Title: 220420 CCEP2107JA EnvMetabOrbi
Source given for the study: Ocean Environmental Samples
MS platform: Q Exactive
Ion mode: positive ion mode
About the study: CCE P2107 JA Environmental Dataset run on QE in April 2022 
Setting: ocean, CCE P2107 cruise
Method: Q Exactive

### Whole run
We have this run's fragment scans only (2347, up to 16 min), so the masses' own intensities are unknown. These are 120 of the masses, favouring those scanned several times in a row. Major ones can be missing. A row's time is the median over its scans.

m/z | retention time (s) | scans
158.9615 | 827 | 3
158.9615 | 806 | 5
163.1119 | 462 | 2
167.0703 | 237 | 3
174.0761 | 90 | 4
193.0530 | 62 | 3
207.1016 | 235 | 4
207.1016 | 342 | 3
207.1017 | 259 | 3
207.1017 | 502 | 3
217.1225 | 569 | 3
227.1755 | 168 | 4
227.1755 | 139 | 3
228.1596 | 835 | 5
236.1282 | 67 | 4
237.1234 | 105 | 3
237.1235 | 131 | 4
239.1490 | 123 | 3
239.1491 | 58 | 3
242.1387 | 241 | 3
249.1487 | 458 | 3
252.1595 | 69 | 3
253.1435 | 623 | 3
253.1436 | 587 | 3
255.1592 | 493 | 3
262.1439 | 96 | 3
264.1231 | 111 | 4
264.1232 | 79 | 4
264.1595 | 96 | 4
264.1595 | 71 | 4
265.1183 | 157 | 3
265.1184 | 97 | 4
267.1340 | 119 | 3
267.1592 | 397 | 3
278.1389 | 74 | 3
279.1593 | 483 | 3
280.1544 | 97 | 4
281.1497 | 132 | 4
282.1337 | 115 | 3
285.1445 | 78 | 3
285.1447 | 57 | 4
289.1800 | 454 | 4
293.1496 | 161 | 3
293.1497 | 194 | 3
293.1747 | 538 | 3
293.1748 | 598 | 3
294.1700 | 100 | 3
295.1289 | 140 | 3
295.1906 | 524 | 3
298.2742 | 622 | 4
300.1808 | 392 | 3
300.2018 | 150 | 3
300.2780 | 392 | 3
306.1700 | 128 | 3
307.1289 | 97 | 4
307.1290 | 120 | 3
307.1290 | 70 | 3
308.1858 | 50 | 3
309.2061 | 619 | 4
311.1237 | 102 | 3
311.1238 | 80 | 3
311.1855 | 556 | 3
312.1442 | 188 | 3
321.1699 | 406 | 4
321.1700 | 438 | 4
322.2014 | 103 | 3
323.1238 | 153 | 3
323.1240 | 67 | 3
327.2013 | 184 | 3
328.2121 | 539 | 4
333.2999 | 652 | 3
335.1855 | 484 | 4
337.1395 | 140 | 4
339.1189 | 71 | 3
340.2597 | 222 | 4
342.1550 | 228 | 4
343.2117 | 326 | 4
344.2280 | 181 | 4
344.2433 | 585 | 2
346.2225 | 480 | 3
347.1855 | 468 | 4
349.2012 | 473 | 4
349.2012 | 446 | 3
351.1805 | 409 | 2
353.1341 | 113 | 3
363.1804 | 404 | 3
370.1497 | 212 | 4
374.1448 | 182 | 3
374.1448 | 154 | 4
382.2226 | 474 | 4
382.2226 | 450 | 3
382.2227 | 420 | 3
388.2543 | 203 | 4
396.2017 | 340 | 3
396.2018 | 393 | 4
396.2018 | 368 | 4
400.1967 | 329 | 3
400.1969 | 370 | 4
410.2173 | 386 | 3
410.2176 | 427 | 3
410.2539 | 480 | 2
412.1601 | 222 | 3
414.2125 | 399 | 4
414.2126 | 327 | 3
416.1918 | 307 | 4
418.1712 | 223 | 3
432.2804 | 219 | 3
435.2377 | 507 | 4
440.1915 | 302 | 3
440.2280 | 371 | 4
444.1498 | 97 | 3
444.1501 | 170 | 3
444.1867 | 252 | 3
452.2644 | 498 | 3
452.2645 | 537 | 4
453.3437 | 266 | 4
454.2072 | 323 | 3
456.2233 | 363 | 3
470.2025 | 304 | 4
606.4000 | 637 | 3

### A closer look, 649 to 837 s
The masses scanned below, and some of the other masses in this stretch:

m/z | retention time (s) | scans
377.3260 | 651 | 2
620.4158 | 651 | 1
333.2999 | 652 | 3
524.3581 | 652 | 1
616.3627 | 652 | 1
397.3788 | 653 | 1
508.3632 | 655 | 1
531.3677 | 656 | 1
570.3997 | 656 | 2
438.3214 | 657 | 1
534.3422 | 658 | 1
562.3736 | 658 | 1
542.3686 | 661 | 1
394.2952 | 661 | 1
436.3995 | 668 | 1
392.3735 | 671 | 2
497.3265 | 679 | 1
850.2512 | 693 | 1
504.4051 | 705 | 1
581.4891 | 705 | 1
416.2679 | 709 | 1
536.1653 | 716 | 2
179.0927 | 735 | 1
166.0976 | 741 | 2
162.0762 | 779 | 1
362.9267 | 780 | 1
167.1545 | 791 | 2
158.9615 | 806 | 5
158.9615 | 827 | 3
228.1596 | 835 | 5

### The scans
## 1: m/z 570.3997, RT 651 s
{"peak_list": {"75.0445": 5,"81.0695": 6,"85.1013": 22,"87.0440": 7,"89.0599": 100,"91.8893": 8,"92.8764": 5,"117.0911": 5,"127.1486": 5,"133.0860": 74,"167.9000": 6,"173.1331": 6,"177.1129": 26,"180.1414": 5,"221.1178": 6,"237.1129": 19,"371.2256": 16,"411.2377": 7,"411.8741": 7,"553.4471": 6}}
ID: Tentative composition C31H56NO8+. This scan alone may not settle the call. Confidence 0.78.
Assigned peaks: 75.0445: C3H7O2+; 81.0695: C6H9+; 85.1013: C6H13+; 87.0440: C4H7O2+; 117.0911: C6H13O2+; 127.1486: C9H19+; 173.1331: C13H17+; 221.1178: C13H17O3+; 237.1129: C13H17O4+; 411.2377: C22H35O7+

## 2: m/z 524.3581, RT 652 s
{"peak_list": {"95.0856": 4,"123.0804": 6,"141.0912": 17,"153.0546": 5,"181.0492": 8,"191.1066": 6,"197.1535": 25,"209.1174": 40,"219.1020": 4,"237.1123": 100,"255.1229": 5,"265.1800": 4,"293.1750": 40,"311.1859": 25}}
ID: Likely formula C29H46O7 ([M+NH4]+, ion C29H50NO7+). Confidence 0.76.
Assigned peaks: 123.0804: C8H11O+; 141.0912: C8H13O2+; 153.0546: C8H9O3+; 181.0492: C9H9O4+; 191.1066: C12H15O2+; 197.1535: C12H21O2+; 209.1174: C12H17O3+; 219.1020: C13H15O3+; 237.1123: C13H17O4+; 255.1229: C13H19O5+; 265.1800: C16H25O3+; 293.1750: C17H25O4+; 311.1859: C17H27O5+

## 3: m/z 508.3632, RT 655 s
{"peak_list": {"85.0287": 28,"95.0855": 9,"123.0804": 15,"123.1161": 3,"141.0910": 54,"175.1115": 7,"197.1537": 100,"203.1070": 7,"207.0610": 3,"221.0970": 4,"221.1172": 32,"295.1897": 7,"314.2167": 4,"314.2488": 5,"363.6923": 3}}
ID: Tentative composition C29H50NO6+. Confidence 0.80.
Assigned peaks: 85.0287: C4H5O2+; 95.0855: C7H11+; 123.0804: C8H11O+; 141.0910: C8H13O2+; 175.1115: C12H15O+; 197.1537: C12H21O2+; 203.1070: C13H15O2+; 221.0970: C16H13O+; 221.1172: C13H17O3+; 295.1897: C17H27O4+; 314.2488: C21H32NO+

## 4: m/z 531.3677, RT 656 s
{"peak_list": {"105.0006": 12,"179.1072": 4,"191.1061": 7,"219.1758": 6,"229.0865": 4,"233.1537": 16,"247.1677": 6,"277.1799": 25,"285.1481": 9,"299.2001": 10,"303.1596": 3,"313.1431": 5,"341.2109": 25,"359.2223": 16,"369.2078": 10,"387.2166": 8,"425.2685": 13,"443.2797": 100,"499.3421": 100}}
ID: Likely formula C32H50O6 ([M+H]+, ion C32H51O6+). Confidence 0.74.
Assigned peaks: 191.1061: C12H15O2+; 233.1537: C15H21O2+; 277.1799: C17H25O3+; 285.1481: C18H21O3+; 299.2001: C20H27O2+; 341.2109: C22H29O3+; 359.2223: C22H31O4+; 387.2166: C23H31O5+; 443.2797: C27H39O5+ loss of C5H12O; 499.3421: C31H47O5+ loss of CH4O

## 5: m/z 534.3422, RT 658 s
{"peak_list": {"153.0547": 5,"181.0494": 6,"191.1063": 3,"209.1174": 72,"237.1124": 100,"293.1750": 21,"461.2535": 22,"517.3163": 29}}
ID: Likely formula C30H44O7 ([M+NH4]+, ion C30H48NO7+). Confidence 0.93.
Assigned peaks: 153.0547: C8H9O3+; 181.0494: C9H9O4+; 209.1174: C12H17O3+; 237.1124: C13H17O4+; 293.1750: C17H25O4+; 461.2535: C26H37O7+ loss of C4H11N; 517.3163: C30H45O7+ loss of NH3

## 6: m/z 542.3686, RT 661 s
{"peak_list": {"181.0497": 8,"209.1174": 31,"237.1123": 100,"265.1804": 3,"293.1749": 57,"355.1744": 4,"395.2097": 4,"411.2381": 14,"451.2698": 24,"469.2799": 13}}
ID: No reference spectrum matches. Ranked ion formulas (unconfirmed): C29H52NO8+ 0.80. Assuming C29H52NO8+: assigned product ions: 469.2799 C25H41O8+, 411.2381 C22H35O7+, 293.1749 C17H25O4+, 237.1123 C13H17O4+, 209.1174 C12H17O3+, 181.0497 C9H9O4+.

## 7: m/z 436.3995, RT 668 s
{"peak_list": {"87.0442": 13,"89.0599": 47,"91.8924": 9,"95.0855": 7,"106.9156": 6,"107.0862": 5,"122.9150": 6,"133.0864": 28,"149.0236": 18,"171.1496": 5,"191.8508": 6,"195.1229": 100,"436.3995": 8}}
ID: Likely formula C24H50O5 ([M+NH4]+, ion C24H54NO5+). Confidence 0.92. Class: Organooxygen compounds.
Assigned peaks: 87.0442: C4H7O2+; 95.0855: C7H11+; 107.0862: C8H11+; 195.1229: C8H19O5+; 436.3995: C24H54NO5+ (precursor)
Structure candidates for C24H50O5 [M+NH4]+, most likely first: 2-[2-[2-(2-hexadecoxyethoxy)ethoxy]ethoxy]ethanol, CCCCCCCCCCCCCCCCOCCOCCOCCOCCO (51%); something else (49%)

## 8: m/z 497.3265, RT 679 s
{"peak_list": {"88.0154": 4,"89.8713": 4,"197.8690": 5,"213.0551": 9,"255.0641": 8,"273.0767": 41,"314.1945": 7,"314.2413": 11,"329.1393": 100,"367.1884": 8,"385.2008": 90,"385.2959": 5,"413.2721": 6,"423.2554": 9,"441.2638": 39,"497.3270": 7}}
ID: Likely formula C31H44O5 ([M+H]+, ion C31H45O5+). Confidence 0.74.
Assigned peaks: 213.0551: C13H9O3+; 273.0767: C15H13O5+; 329.1393: C19H21O5+; 385.2008: C23H29O5+; 441.2638: C27H37O5+ loss of C4H8; 497.3270: C31H45O5+ (precursor)

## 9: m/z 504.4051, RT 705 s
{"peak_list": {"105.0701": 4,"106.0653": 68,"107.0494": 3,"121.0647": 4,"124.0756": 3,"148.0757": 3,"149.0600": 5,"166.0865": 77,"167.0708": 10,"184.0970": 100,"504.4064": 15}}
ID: Tentative composition C31H54NO4+. Confidence 0.63.
Assigned peaks: 106.0653: C7H8N+; 121.0647: C8H9O+; 149.0600: C9H9O2+; 166.0865: C9H12NO2+; 167.0708: C9H11O3+; 184.0970: C9H14NO3+; 504.4064: C31H54NO4+ (precursor)

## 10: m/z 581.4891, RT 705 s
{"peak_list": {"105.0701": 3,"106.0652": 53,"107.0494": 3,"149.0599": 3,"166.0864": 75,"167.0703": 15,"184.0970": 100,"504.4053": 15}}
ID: Formula only (level 4): ion C34H65N2O5+; adduct uncertain.
Assigned peaks: 106.0652: C7H8N+; 166.0864: C9H12NO2+; 167.0703: C9H11O3+; 184.0970: C9H14NO3+; 504.4053: C31H54NO4+

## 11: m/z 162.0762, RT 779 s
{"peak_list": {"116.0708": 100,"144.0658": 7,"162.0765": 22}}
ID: Likely formula C6H11NO4 ([M+H]+, ion C6H12NO4+). Confidence 0.89.
Assigned peaks: 116.0708: C5H10NO2+ loss of CH2O2; 144.0658: C6H10NO3+ loss of H2O; 162.0765: C6H12NO4+ (precursor)

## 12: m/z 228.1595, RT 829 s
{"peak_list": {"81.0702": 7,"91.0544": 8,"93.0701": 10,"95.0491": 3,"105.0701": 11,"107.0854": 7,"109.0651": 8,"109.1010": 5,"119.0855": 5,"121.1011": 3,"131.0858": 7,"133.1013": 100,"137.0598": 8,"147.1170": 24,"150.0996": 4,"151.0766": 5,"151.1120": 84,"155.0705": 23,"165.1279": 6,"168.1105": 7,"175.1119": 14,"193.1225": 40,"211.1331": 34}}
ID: Composition C12H22NO3+; not identified further. Confidence 1.00.
Assigned peaks: 81.0702: C6H9+; 91.0544: C7H7+; 93.0701: C7H9+; 105.0701: C8H9+; 107.0854: C8H11+; 109.0651: C7H9O+; 109.1010: C8H13+; 119.0855: C9H11+; 131.0858: C10H11+; 133.1013: C10H13+; 147.1170: C11H15+; 151.1120: C10H15O+ loss of C2H7NO2; 155.0705: C8H11O3+ loss of C4H11N; 165.1279: C11H17O+ loss of CH5NO2; 175.1119: C12H15O+ loss of 2 H2O + NH3; 193.1225: C12H17O2+ loss of H2O + NH3; 211.1331: C12H19O3+ loss of NH3

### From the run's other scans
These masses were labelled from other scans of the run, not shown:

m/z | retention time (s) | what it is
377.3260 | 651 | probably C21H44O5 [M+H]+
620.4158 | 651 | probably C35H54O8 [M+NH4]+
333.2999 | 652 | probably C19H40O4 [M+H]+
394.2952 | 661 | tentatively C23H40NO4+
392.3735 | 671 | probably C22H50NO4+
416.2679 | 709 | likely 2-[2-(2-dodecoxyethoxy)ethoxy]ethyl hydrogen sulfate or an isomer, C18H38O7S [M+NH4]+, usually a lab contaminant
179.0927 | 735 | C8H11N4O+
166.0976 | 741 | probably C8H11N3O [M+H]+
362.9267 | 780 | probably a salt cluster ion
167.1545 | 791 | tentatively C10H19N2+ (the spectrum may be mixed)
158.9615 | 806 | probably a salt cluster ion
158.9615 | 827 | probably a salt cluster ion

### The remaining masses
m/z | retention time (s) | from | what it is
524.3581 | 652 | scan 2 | probably C29H46O7 [M+NH4]+
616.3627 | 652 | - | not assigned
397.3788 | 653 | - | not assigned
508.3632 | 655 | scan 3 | tentatively C29H50NO6+
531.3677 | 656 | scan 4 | probably C32H50O6 [M+H]+
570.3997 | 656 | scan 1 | tentatively C31H56NO8+
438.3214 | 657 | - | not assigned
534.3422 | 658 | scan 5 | probably C30H44O7 [M+NH4]+
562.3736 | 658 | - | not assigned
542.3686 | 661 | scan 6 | not assigned
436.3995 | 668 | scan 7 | probably C24H50O5 [M+NH4]+
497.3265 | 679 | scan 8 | probably C31H44O5 [M+H]+
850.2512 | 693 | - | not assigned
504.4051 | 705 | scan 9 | tentatively C31H54NO4+
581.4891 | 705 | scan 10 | C34H65N2O5+
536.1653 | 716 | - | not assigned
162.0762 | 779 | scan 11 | probably C6H11NO4 [M+H]+
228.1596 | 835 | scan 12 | C12H22NO3+